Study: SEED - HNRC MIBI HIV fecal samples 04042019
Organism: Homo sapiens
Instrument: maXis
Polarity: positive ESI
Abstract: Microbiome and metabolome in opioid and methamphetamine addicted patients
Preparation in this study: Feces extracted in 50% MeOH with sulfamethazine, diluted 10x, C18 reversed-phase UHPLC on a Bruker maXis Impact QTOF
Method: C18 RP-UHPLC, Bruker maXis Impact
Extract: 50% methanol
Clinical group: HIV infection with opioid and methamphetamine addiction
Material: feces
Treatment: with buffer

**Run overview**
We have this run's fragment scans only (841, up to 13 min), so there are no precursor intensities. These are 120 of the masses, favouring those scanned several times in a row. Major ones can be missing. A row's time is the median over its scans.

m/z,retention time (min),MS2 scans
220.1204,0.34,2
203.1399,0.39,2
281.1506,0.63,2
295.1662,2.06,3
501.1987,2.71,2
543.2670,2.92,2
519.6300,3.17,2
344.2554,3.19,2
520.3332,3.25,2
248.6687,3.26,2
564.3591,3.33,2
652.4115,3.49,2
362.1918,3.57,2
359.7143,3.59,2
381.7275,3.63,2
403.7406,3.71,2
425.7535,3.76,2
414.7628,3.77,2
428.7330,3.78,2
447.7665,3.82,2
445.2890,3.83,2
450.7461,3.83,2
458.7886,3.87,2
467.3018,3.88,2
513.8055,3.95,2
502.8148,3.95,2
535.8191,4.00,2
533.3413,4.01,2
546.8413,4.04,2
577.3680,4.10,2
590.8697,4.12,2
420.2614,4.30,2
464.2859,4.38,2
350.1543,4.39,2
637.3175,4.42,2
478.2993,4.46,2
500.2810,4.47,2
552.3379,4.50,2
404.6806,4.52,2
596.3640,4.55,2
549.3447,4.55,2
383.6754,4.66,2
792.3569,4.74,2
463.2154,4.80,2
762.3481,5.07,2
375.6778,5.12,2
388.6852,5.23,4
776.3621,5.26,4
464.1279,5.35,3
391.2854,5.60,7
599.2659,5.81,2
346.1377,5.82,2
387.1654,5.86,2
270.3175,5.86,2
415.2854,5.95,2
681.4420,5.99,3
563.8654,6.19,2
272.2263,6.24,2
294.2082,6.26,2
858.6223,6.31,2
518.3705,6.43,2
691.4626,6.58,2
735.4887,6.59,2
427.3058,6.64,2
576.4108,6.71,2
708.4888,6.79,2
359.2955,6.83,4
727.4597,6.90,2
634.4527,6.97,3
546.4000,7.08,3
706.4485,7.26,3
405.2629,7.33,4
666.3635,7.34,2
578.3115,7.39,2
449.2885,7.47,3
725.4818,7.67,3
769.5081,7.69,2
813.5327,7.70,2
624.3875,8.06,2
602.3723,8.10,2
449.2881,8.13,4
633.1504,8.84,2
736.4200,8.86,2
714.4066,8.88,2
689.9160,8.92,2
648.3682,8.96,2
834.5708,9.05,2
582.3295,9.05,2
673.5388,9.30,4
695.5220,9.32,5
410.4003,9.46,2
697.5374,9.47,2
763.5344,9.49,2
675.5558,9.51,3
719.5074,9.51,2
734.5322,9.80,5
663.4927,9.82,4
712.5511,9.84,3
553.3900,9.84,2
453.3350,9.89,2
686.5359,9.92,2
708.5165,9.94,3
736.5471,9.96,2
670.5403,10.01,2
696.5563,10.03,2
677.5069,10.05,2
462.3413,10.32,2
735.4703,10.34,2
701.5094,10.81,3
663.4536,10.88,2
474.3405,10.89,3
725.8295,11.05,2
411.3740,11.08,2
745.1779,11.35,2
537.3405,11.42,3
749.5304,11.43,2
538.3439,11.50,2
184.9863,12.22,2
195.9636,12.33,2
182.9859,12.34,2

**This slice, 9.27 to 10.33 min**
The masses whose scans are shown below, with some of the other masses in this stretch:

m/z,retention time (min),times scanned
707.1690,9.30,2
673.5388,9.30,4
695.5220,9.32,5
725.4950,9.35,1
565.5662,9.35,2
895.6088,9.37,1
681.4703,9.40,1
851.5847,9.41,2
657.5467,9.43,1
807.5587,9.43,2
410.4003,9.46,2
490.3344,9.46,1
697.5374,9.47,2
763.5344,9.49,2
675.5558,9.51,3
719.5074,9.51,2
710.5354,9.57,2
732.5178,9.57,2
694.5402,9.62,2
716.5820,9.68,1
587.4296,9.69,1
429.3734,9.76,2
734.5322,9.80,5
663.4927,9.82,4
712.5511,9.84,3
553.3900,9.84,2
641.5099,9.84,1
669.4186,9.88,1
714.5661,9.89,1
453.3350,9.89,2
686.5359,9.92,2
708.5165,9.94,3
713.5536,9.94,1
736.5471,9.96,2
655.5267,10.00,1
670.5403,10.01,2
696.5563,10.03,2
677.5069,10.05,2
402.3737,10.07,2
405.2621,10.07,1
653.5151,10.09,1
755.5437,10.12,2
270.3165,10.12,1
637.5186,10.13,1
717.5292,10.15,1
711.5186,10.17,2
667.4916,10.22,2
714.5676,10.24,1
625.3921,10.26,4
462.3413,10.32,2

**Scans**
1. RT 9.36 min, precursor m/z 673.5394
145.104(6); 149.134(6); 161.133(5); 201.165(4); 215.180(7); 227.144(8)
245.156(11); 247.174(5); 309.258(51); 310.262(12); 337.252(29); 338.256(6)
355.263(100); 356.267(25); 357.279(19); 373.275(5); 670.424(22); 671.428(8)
Ion formula C42H73O6+; adduct and structure open. A better scan would help confirm this.

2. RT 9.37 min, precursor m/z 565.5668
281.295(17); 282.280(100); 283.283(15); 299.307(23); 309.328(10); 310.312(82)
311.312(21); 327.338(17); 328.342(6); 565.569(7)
Likely N-[2-(hexadecanoylamino)ethyl]octadecanamide, CCCCCCCCCCCCCCCCCC(=O)NCCNC(=O)CCCCCCCCCCCCCCC or a close isomer (C36H72N2O2, [M+H]+). Confidence 0.73. Likely class: Fatty Acyls.
Peaks:
565.569 precursor
327.338 C20H43N2O+
310.312 C20H40NO+
309.328 C20H41N2+
299.307 C18H39N2O+
282.280 C18H36NO+

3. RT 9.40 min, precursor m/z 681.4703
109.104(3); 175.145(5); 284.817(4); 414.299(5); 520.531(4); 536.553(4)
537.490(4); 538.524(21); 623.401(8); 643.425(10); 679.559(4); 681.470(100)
Best ion formula, uncertain: C40H66NaO7+. Another ion of the same compound would help confirm this.

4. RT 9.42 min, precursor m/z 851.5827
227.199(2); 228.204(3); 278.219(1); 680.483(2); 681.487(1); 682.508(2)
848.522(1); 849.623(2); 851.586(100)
Best ion formula, uncertain: C46H84NaO12+. Another ion of the same compound would help confirm this.

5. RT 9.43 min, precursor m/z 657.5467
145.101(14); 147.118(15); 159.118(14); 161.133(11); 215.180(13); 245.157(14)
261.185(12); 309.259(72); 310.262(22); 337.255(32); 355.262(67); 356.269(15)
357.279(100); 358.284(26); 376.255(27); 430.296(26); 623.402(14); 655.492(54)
Likely formula C42H72O5 ([M+H]+, ion C42H73O5+). Confidence 0.76. Likely class: Steroids and steroid derivatives.
Peaks:
357.279 C24H37O2+
337.255 C24H33O+
309.259 C23H33+
245.157 C16H21O2+
215.180 C16H23+
161.133 C12H17+
159.118 C12H15+
147.118 C11H15+
145.101 C11H13+

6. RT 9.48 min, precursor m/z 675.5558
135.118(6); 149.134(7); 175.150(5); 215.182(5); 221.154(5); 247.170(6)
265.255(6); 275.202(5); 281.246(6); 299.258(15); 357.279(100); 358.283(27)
Likely formula C42H74O6 ([M+H]+, ion C42H75O6+). Confidence 0.83. Likely class: Steroids and steroid derivatives. A better scan would help confirm this.
Peaks:
357.279 C24H37O2+
275.202 C18H27O2+
265.255 C18H33O+
247.170 C16H23O2+
221.154 C14H21O2+
215.182 C16H23+
175.150 C13H19+
149.134 C11H17+
135.118 C10H15+
Structure candidates for C42H74O6 [M+H]+, most likely first:
0.07 CCCCCCC(O)CCCCCCCCCCC(=O)OC1CCC2(C)C(CCC3C2CC(O)C2(C)C(C(C)CCC(=O)O)CCC32)C1 (in silico)
0.05 CCCCCCC(O)CCCCCCCCCCC(=O)OC1CCC2(C)C(C1)CC(O)C1C2CCC2(C)C(C(C)CCC(=O)O)CCC12 (in silico)
0.88 something else

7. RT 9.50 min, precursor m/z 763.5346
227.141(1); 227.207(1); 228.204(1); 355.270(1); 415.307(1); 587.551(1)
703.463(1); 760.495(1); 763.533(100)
Best ion formula, uncertain: C42H76NaO10+.

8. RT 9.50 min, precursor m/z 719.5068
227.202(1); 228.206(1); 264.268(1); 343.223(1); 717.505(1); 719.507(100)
Ion formula C40H72NaO9+; adduct and structure open. Another ion of the same compound would help confirm this.

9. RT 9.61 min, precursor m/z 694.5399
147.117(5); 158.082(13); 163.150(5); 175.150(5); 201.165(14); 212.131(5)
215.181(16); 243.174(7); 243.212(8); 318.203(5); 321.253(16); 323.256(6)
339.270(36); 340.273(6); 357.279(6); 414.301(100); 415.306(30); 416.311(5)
Tentatively CCCCCC=CCC=CCCCCCCCC(=O)OC1CCC2(C)C(CCC3C2CC(O)C2(C)C(C(C)CCC(=O)NCC(=O)O)CCC32)C1 or a related isomer (C44H73NO6, [M+H-H2O]+). Confidence 0.57.
Peaks:
414.301 C26H40NO3+
339.270 C24H35O+
243.212 C18H27+
215.181 C16H23+
201.165 C15H21+
175.150 C13H19+
163.150 C12H19+
158.082 C7H12NO3+
147.117 C11H15+

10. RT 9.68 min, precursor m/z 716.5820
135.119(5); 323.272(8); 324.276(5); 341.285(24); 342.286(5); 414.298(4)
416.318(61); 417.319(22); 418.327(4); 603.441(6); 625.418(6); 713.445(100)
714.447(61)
Best ion formula, uncertain: C44H78NO6+. A better scan would help confirm this. Some main peaks are unassigned, so the spectrum may be mixed.

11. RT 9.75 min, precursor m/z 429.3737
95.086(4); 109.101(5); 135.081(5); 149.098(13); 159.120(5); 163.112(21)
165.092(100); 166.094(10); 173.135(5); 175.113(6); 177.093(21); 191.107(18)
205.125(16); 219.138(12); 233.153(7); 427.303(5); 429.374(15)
Likely formula C29H48O2 ([M+H]+, ion C29H49O2+). Confidence 0.72. Likely class: Prenol lipids.
Peaks:
429.374 precursor
219.138 C14H19O2+
205.125 C13H17O2+
191.107 C12H15O2+
177.093 C11H13O2+
175.113 C12H15O+
165.092 C10H13O2+
163.112 C11H15O+
149.098 C10H13O+
135.081 C9H11O+
109.101 C8H13+
95.086 C7H11+

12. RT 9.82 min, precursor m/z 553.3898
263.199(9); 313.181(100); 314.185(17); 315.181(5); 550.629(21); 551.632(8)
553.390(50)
Best ion formula, uncertain: C30H58NaO5S+. Confidence 0.71.
Peaks:
553.390 precursor
313.181 C15H30NaO3S+
263.199 C15H28NaO2+
Structure candidates for C30H58O5S [M+Na]+, most likely first:
0.37 Didodecyl 3,3'-sulphinylbispropionate, CCCCCCCCCCCCOC(=O)CC[S+]([O-])CCC(=O)OCCCCCCCCCCCC
0.63 something else

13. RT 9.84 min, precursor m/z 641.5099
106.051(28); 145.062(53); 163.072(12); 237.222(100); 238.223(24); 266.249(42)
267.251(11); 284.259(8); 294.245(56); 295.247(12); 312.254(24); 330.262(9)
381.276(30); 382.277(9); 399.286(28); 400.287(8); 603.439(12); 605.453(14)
Likely formula C36H68N2O7 ([M+H]+, ion C36H69N2O7+). Confidence 0.98. Likely class: Carboxylic acids and derivatives.
Peaks:
399.286 C21H39N2O5+
312.254 C18H34NO3+
294.245 C18H32NO2+
284.259 C17H34NO2+
266.249 C17H32NO+
237.222 C16H29O+
163.072 C5H11N2O4+
145.062 C5H9N2O3+
106.051 C3H8NO3+
Structure candidates for C36H68N2O7 [M+H]+, most likely first:
0.09 CC(C)CCCCCCCCCCCC(=O)OC(CCCCCCCCCCC(C)C)CC(=O)NCC(=O)NC(CO)C(=O)O
0.09 Topostin D (D640), CCCCCCCCCCCCCC(CC(=O)NCC(=O)NC(CO)C(=O)O)OC(=O)CCCCCCCCCCCC(C)C
0.05 NAGlySer 15:0/16:0, CCCCCCCCCCCCCCC(=O)OC(CCCCCCCC)CCCCCCC(=O)NCC(=O)NC(CO)C(=O)O
0.77 something else

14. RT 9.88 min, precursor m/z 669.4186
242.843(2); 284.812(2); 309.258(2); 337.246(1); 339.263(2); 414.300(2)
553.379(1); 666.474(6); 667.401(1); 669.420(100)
Best ion formula, uncertain: C34H62NaO11+. Another ion of the same compound would help confirm this.

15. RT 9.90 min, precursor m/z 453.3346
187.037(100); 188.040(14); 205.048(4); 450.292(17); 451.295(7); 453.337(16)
Best ion formula, uncertain: C28H46NaO3+. Confidence 0.58.
Peaks:
453.337 precursor
187.037 C9H8NaO3+
Structure candidates for C28H46O3 [M+Na]+, most likely first:
0.11 Cc1c(O)cc2c(c1C=O)OC(C)(CCCC(C)CCCC(C)CCCC(C)C)CC2
0.10 Cc1cc(O)c(C=O)c2c1OC(C)(CCCC(C)CCCC(C)CCCC(C)C)CC2
0.06 CC(=O)c1c(O)ccc2c1OC(C)(CCCC(C)CCCC(C)CCCC(C)C)CC2
0.04 CC(=O)c1cc2c(cc1O)OC(C)(CCCC(C)CCCC(C)CCCC(C)C)CC2
0.69 something else

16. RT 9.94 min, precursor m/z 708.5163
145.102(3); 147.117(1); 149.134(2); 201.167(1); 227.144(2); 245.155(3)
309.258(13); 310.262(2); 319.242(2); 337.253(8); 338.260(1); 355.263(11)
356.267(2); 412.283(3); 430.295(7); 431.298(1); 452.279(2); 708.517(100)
By mass alone: 149.134 C11H17+, 147.117 C11H15+, 145.102 C11H13+.

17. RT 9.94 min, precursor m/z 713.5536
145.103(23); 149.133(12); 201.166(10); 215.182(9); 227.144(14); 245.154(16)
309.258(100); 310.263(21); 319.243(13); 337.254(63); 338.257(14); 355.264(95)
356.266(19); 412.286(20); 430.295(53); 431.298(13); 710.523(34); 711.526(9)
Best ion formula, uncertain: C44H74NO6+. What was isolated is the M+1 isotope of that ion. Confidence 0.55.

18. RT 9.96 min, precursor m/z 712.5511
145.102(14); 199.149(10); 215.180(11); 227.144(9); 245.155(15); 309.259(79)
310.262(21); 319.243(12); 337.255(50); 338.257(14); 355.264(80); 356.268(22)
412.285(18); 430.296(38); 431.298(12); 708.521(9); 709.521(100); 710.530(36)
Ion formula C44H74NO6+; adduct and structure open. Confidence 0.93. Likely class: Steroids and steroid derivatives.
Peaks:
412.285 C23H40O6+•
355.264 C24H35O2+
337.255 C24H33O+
319.243 C24H31+
309.259 C23H33+
245.155 C16H21O2+
227.144 C16H19O+
215.180 C16H23+
199.149 C15H19+
145.102 C11H13+

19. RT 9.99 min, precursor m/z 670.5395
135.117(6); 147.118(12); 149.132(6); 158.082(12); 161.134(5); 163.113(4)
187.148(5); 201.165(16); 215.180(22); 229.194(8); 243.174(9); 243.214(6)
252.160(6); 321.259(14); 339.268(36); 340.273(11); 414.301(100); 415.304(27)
Tentatively CCCCCCCCCCCCCCCC(=O)OC1CCC2(C)C(CCC3C2CC(O)C2(C)C(C(C)CCC(=O)NCC(=O)O)CCC32)C1 or a related isomer (C42H73NO6, [M+H-H2O]+). Confidence 0.55.
Peaks:
414.301 C26H40NO3+
321.259 C24H33+
252.160 C14H22NO3+
243.214 C18H27+
215.180 C16H23+
201.165 C15H21+
187.148 C14H19+
163.113 C11H15O+
161.134 C12H17+
158.082 C7H12NO3+
147.118 C11H15+
135.117 C10H15+

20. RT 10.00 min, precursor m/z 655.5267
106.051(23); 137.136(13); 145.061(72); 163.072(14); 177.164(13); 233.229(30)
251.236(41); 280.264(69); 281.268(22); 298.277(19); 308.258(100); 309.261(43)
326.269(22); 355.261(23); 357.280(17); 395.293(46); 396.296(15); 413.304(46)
Likely formula C37H70N2O7 ([M+H]+, ion C37H71N2O7+). Confidence 0.97. Likely class: Carboxylic acids and derivatives.
Peaks:
413.304 C22H41N2O5+
395.293 C22H39N2O4+
357.280 C24H37O2+
355.261 C19H35N2O4+
298.277 C18H36NO2+
233.229 C17H29+
177.164 C13H21+
163.072 C5H11N2O4+
145.061 C5H9N2O3+
106.051 C3H8NO3+
Structure candidates for C37H70N2O7 [M+H]+, most likely first:
0.49 CC(C)CCCCCCCCCCCC(=O)OC(CCCCCCCCCCCC(C)C)CC(=O)NCC(=O)NC(CO)C(=O)O
0.05 NAGlySer 15:0/17:0, CCCCCCCCCCCCCCC(=O)OC(CCCCCCCC)CCCCCCCC(=O)NCC(=O)NC(CO)C(=O)O
0.46 something else

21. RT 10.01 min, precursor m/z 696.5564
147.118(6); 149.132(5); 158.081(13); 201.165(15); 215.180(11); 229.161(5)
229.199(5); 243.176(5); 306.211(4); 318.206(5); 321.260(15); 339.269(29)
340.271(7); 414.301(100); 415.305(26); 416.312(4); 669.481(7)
Best ion formula, uncertain: C44H74NO5+. Confidence 0.81.
Peaks:
414.301 C26H40NO3+
339.269 C24H35O+
321.260 C24H33+
306.211 C18H28NO3+
243.176 C17H23O+
229.161 C16H21O+
215.180 C16H23+
201.165 C15H21+
147.118 C11H15+

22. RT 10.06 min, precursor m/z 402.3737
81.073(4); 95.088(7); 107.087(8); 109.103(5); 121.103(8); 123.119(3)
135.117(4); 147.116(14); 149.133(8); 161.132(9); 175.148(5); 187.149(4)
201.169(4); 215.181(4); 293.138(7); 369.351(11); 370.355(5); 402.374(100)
Ion formula C27H48NO+; adduct and structure open. A better scan would help confirm this.

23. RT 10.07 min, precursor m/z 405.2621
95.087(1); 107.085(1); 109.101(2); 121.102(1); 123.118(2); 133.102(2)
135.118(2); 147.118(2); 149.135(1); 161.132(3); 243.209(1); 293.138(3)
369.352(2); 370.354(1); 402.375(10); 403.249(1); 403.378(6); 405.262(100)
By mass alone: 147.118 C11H15+, 135.118 C10H15+, 133.102 C10H13+, 123.118 C9H15+, 121.102 C9H13+, 109.101 C8H13+, 95.087 C7H11+.

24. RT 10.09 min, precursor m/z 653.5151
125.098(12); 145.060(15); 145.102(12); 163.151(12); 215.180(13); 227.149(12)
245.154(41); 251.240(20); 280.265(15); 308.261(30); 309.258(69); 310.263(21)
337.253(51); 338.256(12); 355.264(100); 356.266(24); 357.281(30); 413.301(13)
Best ion formula, uncertain: C42H69O5+. Another ion of the same compound would help confirm this. Confidence 0.73.
Peaks:
357.281 C24H37O2+
355.264 C24H35O2+
309.258 C23H33+
251.240 C17H31O+
245.154 C16H21O2+
215.180 C16H23+
145.102 C11H13+
125.098 C8H13O+

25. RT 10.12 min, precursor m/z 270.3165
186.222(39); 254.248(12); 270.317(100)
Ion formula C18H40N+; adduct and structure open. Confidence 1.00. Likely class: Organonitrogen compounds.
Peaks:
270.317 precursor
186.222 C12H28N+ (C6H12 lost)

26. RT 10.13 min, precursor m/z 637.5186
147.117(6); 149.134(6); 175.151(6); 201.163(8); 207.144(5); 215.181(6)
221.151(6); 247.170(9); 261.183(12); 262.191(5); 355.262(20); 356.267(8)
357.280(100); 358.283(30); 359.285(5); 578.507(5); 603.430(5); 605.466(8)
Likely CCCCCC=CCC=CCCCCCCCC(=O)OC1CCC2(C)C(CCC3C2CC(O)C2(C)C(C(C)CCC(=O)O)CCC32)C1 or a close isomer (C42H70O5, [M+H-H2O]+). A better scan would help confirm this. Confidence 0.82.
Peaks:
357.280 C24H37O2+
247.170 C16H23O2+
215.181 C16H23+
175.151 C13H19+
149.134 C11H17+
147.117 C11H15+
Structure candidates for C42H70O5 [M+H-H2O]+, most likely first:
0.29 CCCCCC=CCC=CCCCCCCCC(=O)OC1CCC2(C)C(CCC3C2CC(O)C2(C)C(C(C)CCC(=O)O)CCC32)C1
0.06 CCCCCC=CCC=CCCCCCCCC(=O)OC1CCC2(C)C(C1)CC(O)C1C2CCC2(C)C(C(C)CCC(=O)O)CCC12 (in silico)
0.65 something else

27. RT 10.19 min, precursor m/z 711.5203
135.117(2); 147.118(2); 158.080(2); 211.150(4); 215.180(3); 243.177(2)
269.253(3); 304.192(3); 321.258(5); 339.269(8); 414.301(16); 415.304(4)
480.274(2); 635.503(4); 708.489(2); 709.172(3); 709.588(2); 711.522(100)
By mass alone: 147.118 C11H15+.

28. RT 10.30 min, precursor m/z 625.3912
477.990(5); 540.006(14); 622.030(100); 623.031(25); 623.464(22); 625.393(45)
Best ion formula, uncertain: C32H58NaO10+. Another ion of the same compound would help confirm this. Some main peaks are unassigned, so the spectrum may be mixed.

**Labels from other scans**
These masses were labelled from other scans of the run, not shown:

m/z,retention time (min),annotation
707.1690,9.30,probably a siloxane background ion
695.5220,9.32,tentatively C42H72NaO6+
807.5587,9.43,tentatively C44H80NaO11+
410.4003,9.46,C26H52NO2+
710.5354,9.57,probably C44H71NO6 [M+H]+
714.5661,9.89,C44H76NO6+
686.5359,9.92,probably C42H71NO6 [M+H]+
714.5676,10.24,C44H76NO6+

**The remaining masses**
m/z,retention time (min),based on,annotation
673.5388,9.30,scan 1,probably C42H73O6+
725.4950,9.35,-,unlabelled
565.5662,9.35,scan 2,"likely N-[2-(hexadecanoylamino)ethyl]octadecanamide or an isomer, C36H72N2O2 [M+H]+, usually a lab contaminant"
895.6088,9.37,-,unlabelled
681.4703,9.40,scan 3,tentatively C40H66NaO7+
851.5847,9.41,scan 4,tentatively C46H84NaO12+
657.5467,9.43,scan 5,probably C42H72O5 [M+H]+
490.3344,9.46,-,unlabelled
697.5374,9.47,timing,probably [M+Na]+ of the molecule that gives 675.5558 (C42H74O6)
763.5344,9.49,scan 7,tentatively C42H76NaO10+
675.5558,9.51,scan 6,probably C42H74O6 [M+H]+
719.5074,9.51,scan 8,probably C40H72NaO9+
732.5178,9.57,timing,probably [M+Na]+ of the molecule that gives 710.5354 (C44H71NO6)
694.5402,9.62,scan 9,"tentatively CCCCCC=CCC=CCCCCCCCC(=O)OC1CCC2(C)C(CCC3C2CC(O)C2(C)C(C(C)CCC(=O)NCC(=O)O)CCC32)C1 or an isomer, C44H73NO6 [M+H-H2O]+"
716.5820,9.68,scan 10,tentatively C44H78NO6+ (the spectrum may be mixed)
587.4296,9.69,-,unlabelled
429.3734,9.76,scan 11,probably C29H48O2 [M+H]+
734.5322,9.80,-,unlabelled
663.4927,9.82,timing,probably [M+Na]+ of the molecule that gives 641.5099 (C36H68N2O7)
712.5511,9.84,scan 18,C44H74NO6+
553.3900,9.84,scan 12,tentatively C30H58NaO5S+
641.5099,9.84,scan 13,probably C36H68N2O7 [M+H]+
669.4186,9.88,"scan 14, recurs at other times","tentatively C34H62NaO11+ (perhaps background, or a peak's tail)"
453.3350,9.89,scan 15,tentatively C28H46NaO3+
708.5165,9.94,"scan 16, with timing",probably [M+Na]+ of the molecule that gives 686.5359 (C42H71NO6)
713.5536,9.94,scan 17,perhaps an isotope peak of C44H74NO6+
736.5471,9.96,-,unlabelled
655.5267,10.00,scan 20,probably C37H70N2O7 [M+H]+
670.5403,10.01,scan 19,"tentatively CCCCCCCCCCCCCCCC(=O)OC1CCC2(C)C(CCC3C2CC(O)C2(C)C(C(C)CCC(=O)NCC(=O)O)CCC32)C1 or an isomer, C42H73NO6 [M+H-H2O]+"
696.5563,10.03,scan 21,tentatively C44H74NO5+
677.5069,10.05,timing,probably [M+Na]+ of the molecule that gives 655.5267 (C37H70N2O7)
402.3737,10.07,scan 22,probably C27H48NO+
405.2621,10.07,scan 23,unlabelled
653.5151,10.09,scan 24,tentatively C42H69O5+
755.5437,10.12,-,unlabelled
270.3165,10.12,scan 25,C18H40N+
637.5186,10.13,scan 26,"likely CCCCCC=CCC=CCCCCCCCC(=O)OC1CCC2(C)C(CCC3C2CC(O)C2(C)C(C(C)CCC(=O)O)CCC32)C1 or an isomer, C42H70O5 [M+H-H2O]+"
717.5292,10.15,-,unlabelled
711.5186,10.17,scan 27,unlabelled
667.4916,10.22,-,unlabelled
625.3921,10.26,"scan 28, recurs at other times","tentatively C32H58NaO10+ (the spectrum may be mixed) (perhaps background, or a peak's tail)"
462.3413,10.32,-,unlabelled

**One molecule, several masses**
- At 9.51 min, 2 masses probably come from one molecule, C42H74O6: 675.5558 [M+H]+ and 697.5374 [M+Na]+.
- At 9.57 min, 2 masses probably come from one molecule, C44H71NO6: 710.5354 [M+H]+ and 732.5178 [M+Na]+.
- At 9.84 min, 2 masses probably come from one molecule, C36H68N2O7: 641.5099 [M+H]+ and 663.4927 [M+Na]+.
- At 9.92 min, 2 masses probably come from one molecule, C42H71NO6: 686.5359 [M+H]+ and 708.5165 [M+Na]+.
- At 10.00 min, 2 masses probably come from one molecule, C37H70N2O7: 655.5267 [M+H]+ and 677.5069 [M+Na]+.